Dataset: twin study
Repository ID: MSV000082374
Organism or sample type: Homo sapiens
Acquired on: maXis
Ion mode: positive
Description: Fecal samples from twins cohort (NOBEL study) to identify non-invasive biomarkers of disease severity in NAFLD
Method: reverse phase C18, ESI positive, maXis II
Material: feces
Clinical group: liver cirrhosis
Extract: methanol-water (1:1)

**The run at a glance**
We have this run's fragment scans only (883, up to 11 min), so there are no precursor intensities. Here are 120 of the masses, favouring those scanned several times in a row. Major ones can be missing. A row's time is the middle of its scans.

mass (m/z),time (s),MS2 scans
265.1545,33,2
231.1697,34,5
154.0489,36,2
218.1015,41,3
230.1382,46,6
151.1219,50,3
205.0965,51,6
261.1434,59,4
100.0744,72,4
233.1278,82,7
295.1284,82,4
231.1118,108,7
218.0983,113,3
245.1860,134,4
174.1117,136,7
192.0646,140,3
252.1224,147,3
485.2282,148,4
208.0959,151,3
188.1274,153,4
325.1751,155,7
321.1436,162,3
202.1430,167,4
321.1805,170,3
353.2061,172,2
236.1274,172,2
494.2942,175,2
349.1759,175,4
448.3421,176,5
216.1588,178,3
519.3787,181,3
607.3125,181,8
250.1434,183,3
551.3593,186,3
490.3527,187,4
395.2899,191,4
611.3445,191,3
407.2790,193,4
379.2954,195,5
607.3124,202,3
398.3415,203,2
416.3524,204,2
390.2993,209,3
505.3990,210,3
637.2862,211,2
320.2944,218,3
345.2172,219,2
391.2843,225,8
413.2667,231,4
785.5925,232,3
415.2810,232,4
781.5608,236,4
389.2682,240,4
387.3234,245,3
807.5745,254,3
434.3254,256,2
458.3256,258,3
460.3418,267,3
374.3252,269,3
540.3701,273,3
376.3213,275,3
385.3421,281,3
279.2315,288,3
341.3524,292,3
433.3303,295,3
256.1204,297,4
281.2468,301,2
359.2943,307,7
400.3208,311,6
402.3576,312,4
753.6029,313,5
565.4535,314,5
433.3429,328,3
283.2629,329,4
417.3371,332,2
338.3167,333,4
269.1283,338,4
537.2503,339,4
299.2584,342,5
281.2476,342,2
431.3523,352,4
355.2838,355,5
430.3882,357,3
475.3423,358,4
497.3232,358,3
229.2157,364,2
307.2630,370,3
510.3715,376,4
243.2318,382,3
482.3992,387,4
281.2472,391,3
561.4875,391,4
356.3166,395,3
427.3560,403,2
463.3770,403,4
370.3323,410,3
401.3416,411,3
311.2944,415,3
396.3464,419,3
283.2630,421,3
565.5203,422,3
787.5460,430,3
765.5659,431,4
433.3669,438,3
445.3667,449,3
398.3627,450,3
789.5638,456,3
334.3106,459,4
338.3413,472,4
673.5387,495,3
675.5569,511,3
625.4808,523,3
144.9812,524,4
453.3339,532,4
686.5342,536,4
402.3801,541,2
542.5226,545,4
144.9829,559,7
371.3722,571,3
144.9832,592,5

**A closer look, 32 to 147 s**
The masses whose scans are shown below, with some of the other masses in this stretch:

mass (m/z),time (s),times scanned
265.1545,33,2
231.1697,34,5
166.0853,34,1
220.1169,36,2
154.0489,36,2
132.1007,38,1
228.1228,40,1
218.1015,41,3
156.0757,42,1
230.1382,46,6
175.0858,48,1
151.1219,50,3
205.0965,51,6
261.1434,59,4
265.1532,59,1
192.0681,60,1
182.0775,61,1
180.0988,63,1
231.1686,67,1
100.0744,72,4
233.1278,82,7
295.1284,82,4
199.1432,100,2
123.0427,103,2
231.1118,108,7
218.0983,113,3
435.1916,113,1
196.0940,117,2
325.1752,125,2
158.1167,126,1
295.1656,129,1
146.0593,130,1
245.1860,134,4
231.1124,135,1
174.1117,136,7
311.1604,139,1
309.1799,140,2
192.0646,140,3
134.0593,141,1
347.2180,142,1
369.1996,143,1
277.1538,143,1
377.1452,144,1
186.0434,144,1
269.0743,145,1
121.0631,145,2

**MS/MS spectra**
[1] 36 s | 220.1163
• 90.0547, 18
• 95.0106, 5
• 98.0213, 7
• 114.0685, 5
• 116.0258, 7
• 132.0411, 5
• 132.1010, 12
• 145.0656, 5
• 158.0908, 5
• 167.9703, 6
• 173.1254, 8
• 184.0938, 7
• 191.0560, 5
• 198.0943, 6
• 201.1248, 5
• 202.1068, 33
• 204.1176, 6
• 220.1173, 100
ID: The ion is C9H18NO5+. A better scan would help confirm this.

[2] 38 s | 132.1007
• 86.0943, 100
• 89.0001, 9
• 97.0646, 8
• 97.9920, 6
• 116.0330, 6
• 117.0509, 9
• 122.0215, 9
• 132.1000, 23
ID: Mass differences fit CH2O2 to 86.0943. Formula: undetermined. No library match.

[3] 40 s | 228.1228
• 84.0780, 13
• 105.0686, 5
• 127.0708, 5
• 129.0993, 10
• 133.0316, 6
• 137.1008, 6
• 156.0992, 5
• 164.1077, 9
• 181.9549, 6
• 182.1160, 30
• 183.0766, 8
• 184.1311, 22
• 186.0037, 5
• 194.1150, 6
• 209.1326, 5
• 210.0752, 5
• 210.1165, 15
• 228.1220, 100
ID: The ion is C11H18NO4+.

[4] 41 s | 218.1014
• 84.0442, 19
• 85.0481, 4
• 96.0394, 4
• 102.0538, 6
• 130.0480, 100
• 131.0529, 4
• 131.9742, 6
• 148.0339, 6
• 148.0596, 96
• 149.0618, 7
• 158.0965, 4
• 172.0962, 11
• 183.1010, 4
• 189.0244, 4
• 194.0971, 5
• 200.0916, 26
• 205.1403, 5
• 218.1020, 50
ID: Ion C9H16NO5+, likely [M+H]+ of C9H15NO5; structure open. Confidence 0.93. Class: Carboxylic acids and derivatives. A better scan would help confirm this.
Chance of each structure for C9H15NO5 [M+H]+: 2-(butanoylamino)pentanedioic acid, CCCC(=O)NC(CCC(=O)O)C(=O)O (0.14) | 2-(2-methylpropanoylamino)pentanedioic acid, CC(C)C(=O)NC(CCC(=O)O)C(=O)O (in silico) (0.04) | not listed (0.82)
Peak assignments: 84.0442: C4H6NO+ (loss of C5H10O4) | 102.0538: C4H8NO2+ (loss of C5H8O3) | 130.0480: C5H8NO3+ (loss of C4H8O2) | 148.0596: C5H10NO4+ (loss of C4H6O) | 172.0962: C8H14NO3+ (loss of CH2O2) | 218.1020: precursor

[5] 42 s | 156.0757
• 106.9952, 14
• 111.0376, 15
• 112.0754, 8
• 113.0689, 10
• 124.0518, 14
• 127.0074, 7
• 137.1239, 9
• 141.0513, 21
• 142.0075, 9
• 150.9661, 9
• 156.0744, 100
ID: Best ion formula, uncertain: C6H10N3O2+. A better scan would help confirm this.

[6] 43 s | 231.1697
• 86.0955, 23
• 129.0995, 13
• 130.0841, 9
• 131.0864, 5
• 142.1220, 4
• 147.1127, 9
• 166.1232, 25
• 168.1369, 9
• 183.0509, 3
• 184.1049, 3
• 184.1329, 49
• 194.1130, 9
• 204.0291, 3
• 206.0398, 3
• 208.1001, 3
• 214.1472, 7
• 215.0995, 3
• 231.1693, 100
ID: Ion C11H23N2O3+, likely [M+H]+ of C11H22N2O3; structure open. Confidence 0.79.
Peak assignments: 86.0955: C5H12N+ (loss of C6H11NO3) | 142.1220: C8H16NO+ (loss of C3H7NO2) | 147.1127: C6H15N2O2+ (loss of C5H8O) | 168.1369: C10H18NO+ (loss of CH5NO2) | 184.1329: C10H18NO2+ (loss of CH5NO) | 231.1693: precursor

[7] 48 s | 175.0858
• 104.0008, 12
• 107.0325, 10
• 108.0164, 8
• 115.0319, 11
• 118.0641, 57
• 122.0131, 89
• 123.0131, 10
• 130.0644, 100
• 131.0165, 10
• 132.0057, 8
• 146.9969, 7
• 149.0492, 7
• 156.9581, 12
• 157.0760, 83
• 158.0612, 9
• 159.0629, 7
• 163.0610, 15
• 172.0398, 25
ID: Ion C10H11N2O+, likely [M+H]+ of C10H10N2O; structure open.

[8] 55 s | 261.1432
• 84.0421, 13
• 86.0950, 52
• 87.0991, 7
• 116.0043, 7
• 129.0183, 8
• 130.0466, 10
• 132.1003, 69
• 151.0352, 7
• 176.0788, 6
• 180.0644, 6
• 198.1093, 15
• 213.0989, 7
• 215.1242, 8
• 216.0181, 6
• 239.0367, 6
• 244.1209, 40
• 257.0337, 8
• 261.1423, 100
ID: Tentatively gamma-Glutamylleucine, CC(C)CC(NC(=O)CCC(N)C(=O)O)C(=O)O or a related isomer (C11H20N2O5, [M+H]+). Confidence 0.59. Class: Carboxylic acids and derivatives.
Chance of each structure for C11H20N2O5 [M+H]+: gamma-Glutamylleucine, CC(C)CC(NC(=O)CCC(N)C(=O)O)C(=O)O (0.46) | gamma-Glu-Ile, CCC(C)C(NC(=O)CCC(N)C(=O)O)C(=O)O (0.24) | 2-[[(4S)-4-amino-4-carboxybutanoyl]amino]hexanoic acid, CCCCC(NC(=O)CCC(N)C(=O)O)C(=O)O (0.06) | Glu-Leu, CC(C)CC(NC(=O)C(N)CCC(=O)O)C(=O)O (0.05) | not listed (0.19)
Peak assignments: 86.0950: C5H12N+ (loss of C6H9NO5) | 129.0183: C5H5O4+ (loss of C6H16N2O) | 132.1003: C6H14NO2+ (loss of C5H7NO3) | 180.0644: C9H10NO3+ | 213.0989: C10H15NO4+• | 261.1423: precursor

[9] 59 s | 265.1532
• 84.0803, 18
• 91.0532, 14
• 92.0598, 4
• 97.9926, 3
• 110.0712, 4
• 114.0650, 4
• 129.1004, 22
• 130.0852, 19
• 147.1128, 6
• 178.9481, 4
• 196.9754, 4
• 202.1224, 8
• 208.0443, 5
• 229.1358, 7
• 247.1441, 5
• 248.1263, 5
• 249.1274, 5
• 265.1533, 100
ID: Ion C14H21N2O3+, likely [M+H]+ of C14H20N2O3; structure open.

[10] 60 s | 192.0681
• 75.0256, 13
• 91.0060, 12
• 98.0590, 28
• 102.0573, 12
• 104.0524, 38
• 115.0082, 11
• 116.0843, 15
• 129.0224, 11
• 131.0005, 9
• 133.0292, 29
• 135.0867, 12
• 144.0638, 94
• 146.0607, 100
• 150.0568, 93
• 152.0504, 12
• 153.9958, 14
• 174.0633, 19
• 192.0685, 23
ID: The ion is C7H14NO3S+. Confidence 0.98. Class: Carboxylic acids and derivatives. A better scan would help confirm this.
Peak assignments: 75.0256: C3H7S+ (loss of C4H7NO3) | 98.0590: C5H8NO+ (loss of C2H6O2S) | 104.0524: C4H10NS+ (loss of C3H4O3) | 144.0638: C6H10NO3+ (loss of CH4S) | 150.0568: C5H12NO2S+ (loss of C2H2O) | 192.0685: precursor

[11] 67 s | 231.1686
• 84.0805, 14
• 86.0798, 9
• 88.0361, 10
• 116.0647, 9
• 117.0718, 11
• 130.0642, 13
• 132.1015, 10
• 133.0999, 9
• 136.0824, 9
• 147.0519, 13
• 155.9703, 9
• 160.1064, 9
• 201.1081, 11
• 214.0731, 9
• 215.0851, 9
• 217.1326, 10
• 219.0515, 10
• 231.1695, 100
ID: Best ion formula, uncertain: C11H23N2O3+. A better scan would help confirm this.

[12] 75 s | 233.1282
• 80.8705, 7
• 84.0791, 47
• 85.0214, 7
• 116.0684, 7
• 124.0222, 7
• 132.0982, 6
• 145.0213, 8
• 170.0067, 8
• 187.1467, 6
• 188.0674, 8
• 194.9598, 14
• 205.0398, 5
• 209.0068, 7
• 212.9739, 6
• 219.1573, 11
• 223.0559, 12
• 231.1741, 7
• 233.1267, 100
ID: The ion is C13H17N2O2+. A better scan would help confirm this.

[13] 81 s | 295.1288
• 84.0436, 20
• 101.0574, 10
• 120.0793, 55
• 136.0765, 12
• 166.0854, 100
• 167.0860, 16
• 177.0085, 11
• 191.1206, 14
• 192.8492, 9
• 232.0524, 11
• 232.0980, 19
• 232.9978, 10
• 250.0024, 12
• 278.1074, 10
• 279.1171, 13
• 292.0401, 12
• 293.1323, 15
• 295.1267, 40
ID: [M+H]+ of C14H18N2O5; best candidate, uncertain: Glutamylphenylalanine, NC(CCC(=O)NC(Cc1ccccc1)C(=O)O)C(=O)O. Confidence 0.58. Class: Carboxylic acids and derivatives.
Chance of each structure for C14H18N2O5 [M+H]+: Glutamylphenylalanine, NC(CCC(=O)NC(Cc1ccccc1)C(=O)O)C(=O)O (0.58) | 4-amino-4-[(1-carboxy-2-phenylethyl)carbamoyl]butanoic acid, NC(CCC(=O)O)C(=O)NC(Cc1ccccc1)C(=O)O (0.05) | not listed (0.37)
Peak assignments: 84.0436: C4H6NO+ | 120.0793: C8H10N+ (loss of C6H9NO5) | 166.0854: C9H12NO2+ (loss of C5H7NO3) | 295.1267: precursor

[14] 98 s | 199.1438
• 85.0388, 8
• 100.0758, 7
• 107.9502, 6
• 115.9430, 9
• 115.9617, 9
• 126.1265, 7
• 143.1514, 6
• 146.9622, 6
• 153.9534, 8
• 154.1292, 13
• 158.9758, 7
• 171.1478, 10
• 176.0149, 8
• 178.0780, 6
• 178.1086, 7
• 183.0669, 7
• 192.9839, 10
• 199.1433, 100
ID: Best ion formula, uncertain: C10H19N2O2+. Possibly formed in the source.

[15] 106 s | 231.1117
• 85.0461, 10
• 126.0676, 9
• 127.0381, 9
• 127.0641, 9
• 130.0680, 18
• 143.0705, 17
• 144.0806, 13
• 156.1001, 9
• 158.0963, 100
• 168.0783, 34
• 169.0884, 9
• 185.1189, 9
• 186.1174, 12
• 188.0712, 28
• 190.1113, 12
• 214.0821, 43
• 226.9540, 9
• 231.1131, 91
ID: Small ions: 144.0806 C10H10N+. Formula: undetermined. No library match.

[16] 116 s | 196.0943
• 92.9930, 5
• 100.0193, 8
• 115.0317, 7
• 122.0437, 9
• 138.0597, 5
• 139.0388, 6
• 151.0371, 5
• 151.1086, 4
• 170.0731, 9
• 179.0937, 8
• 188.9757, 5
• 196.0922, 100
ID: The ion is C8H15NNaO3+. This ion alone may not settle the call.

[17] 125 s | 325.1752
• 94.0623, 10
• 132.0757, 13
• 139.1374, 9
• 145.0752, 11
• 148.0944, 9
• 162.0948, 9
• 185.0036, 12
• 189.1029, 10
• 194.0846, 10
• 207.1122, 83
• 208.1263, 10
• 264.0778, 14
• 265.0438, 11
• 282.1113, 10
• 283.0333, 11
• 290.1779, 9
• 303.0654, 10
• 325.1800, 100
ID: Small ions: 145.0752 C9H9N2+. Formula: undetermined. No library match.

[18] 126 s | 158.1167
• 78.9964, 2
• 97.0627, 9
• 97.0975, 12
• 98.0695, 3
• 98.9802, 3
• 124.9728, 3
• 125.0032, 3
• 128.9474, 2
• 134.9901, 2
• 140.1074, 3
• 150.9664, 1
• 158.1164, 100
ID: The ion is C8H16NO2+. A better scan would help confirm this.

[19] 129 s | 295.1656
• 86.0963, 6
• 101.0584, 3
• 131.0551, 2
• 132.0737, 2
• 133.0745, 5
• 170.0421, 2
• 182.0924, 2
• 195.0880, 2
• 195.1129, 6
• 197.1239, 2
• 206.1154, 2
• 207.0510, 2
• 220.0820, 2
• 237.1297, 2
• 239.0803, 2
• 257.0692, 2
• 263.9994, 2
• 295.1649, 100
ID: The ion is C15H23N2O4+. A better scan would help confirm this.

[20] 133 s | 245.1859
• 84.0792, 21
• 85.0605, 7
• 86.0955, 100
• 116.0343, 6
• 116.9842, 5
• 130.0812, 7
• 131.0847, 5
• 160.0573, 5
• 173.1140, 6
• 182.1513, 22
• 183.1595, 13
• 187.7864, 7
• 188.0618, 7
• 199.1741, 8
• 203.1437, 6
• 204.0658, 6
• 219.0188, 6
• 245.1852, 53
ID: Ion C12H25N2O3+, likely [M+H]+ of C12H24N2O3; structure open. Confidence 0.84. Class: Carboxylic acids and derivatives.
Chance of each structure for C12H24N2O3 [M+H]+: Leucylleucine, CC(C)CC(N)C(=O)NC(CC(C)C)C(=O)O (0.28) | H-Leu-Ile-OH, CCC(C)C(NC(=O)C(N)CC(C)C)C(=O)O (0.05) | not listed (0.67)
Peak assignments: 86.0955: C5H12N+ (loss of C7H13NO3) | 116.0343: C4H6NO3+ (loss of C8H19N) | 131.0847: C10H11+ | 245.1852: precursor

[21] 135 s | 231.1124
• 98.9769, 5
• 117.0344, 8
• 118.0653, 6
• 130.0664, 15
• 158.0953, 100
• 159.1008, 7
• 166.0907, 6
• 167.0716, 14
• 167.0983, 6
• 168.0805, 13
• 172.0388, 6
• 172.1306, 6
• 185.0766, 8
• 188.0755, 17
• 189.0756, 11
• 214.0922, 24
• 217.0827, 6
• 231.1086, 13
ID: The ion is C13H15N2O2+. Confidence 0.99.
Peak assignments: 118.0653: C8H8N+ (loss of C5H7NO2) | 158.0953: C11H12N+ (loss of C2H3NO2) | 167.0716: C12H9N+• | 168.0805: C12H10N+ (loss of CH5NO2) | 172.0388: C10H6NO2+ (loss of C3H9N) | 231.1086: precursor

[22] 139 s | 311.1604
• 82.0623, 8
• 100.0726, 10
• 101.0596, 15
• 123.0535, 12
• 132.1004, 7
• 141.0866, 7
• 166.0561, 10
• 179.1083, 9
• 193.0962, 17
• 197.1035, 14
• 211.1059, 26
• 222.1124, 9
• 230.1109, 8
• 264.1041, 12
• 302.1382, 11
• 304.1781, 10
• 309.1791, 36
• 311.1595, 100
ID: Small ions: 101.0596 C5H9O2+. Formula: undetermined. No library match.

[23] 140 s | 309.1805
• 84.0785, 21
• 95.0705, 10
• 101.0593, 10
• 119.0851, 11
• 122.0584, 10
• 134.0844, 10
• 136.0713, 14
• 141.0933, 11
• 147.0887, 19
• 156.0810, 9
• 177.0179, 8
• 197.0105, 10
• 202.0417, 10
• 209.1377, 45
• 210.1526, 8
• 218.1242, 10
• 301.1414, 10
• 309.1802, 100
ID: Best ion formula, uncertain: C16H25N2O4+. A better scan would help confirm this.

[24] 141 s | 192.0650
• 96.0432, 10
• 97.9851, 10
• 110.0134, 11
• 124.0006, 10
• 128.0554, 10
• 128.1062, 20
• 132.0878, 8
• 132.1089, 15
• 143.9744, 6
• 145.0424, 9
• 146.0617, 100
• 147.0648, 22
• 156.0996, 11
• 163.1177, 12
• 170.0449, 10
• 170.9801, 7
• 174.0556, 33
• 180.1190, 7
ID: Best ion formula, uncertain: C10H10NO3+.

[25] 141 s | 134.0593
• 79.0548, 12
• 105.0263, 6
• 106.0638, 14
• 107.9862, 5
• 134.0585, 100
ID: Ion C8H8NO+, likely [M+H]+ of C8H7NO; structure open.

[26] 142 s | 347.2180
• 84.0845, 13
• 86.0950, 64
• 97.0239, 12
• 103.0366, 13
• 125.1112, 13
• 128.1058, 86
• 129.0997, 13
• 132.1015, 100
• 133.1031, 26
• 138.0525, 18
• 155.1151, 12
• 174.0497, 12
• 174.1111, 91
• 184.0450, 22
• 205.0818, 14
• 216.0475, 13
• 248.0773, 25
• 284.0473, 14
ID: The ion at 174.1111 would be the monomer if this is a proton-bound dimer. Small ions: 132.1015 C6H14NO2+. Formula: undetermined. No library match.

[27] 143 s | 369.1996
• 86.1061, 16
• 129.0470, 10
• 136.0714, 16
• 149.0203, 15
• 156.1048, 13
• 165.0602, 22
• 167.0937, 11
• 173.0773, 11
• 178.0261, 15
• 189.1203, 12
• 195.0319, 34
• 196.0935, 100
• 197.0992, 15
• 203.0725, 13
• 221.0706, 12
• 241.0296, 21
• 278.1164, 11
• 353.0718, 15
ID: Formula: undetermined. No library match.

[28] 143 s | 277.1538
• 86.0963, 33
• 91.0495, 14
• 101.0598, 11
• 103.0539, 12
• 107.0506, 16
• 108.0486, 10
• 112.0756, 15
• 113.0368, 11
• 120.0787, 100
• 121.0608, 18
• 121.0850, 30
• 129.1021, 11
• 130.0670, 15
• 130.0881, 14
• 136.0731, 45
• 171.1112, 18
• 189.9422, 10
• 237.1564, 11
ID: Ion C15H21N2O3+, likely [M+H]+ of C15H20N2O3; structure open.

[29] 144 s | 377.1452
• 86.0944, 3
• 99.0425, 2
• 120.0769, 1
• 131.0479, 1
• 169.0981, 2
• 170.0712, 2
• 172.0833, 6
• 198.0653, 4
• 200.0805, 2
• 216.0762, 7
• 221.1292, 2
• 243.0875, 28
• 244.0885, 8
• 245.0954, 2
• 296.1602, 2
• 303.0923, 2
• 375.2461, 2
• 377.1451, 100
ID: [M+H]+ of C17H20N4O6, probably Riboflavin, Cc1cc2nc3c(=O)[nH]c(=O)nc-3n(CC(O)C(O)C(O)CO)c2cc1C. Confidence 0.88. Class: Pteridines and derivatives.
Chance of each structure for C17H20N4O6 [M+H]+: Riboflavin, Cc1cc2nc3c(=O)[nH]c(=O)nc-3n(CC(O)C(O)C(O)CO)c2cc1C (0.88) | not listed (0.12)
Peak assignments: 99.0425: C5H7O2+ | 131.0479: C9H7O+ | 198.0653: C11H8N3O+ (loss of C6H13NO5) | 200.0805: C11H10N3O+ (loss of C6H11NO5) | 216.0762: C11H10N3O2+ (loss of C6H11NO4) | 243.0875: C14H13NO3+• | 377.1451: precursor

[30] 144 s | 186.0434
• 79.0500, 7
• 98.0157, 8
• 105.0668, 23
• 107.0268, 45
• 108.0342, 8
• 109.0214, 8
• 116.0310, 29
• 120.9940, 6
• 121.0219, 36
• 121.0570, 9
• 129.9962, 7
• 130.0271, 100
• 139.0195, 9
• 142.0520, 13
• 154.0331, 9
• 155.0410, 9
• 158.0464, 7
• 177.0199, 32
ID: Mass differences fit CO2 to 142.0520. Formula: undetermined. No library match.

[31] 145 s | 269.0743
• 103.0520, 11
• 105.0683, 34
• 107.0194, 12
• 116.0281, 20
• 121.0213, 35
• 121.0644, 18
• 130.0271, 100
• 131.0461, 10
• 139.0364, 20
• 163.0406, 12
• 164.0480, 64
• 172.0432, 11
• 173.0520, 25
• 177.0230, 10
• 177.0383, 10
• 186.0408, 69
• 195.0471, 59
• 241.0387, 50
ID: Formula: undetermined. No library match.

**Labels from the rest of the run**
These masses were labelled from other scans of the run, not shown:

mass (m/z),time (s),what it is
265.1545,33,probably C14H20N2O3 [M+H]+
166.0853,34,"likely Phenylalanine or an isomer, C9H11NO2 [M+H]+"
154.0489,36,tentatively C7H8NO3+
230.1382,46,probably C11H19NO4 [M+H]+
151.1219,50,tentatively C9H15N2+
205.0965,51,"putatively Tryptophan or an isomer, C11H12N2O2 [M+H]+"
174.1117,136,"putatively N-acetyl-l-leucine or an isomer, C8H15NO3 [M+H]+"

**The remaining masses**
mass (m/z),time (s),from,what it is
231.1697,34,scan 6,probably C11H22N2O3 [M+H]+
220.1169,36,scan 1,probably C9H18NO5+
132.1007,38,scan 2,unknown
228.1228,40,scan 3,probably C11H18NO4+
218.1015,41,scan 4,probably C9H15NO5 [M+H]+
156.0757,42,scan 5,tentatively C6H10N3O2+
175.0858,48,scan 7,probably C10H10N2O [M+H]+
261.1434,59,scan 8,"tentatively gamma-Glutamylleucine or an isomer, C11H20N2O5 [M+H]+"
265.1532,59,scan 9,probably C14H20N2O3 [M+H]+
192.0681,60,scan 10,probably C7H14NO3S+
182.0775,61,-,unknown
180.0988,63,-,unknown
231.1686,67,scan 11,tentatively C11H23N2O3+
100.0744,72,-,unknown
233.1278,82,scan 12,probably C13H17N2O2+
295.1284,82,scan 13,"tentatively Glutamylphenylalanine, C14H18N2O5 [M+H]+"
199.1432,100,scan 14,tentatively C10H19N2O2+
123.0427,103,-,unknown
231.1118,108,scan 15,unknown
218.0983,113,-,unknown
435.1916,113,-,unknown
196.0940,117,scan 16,probably C8H15NNaO3+
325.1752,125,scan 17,unknown
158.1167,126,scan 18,probably C8H16NO2+
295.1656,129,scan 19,probably C15H23N2O4+
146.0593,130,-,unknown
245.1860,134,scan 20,probably C12H24N2O3 [M+H]+
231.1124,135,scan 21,C13H15N2O2+
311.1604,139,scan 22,unknown
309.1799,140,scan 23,tentatively C16H25N2O4+
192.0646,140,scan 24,tentatively C10H10NO3+
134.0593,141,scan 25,probably C8H7NO [M+H]+
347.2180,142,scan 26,unknown
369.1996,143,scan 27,unknown
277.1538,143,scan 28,probably C15H20N2O3 [M+H]+
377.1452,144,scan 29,"likely Riboflavin, C17H20N4O6 [M+H]+"
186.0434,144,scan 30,unknown
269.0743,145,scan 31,unknown
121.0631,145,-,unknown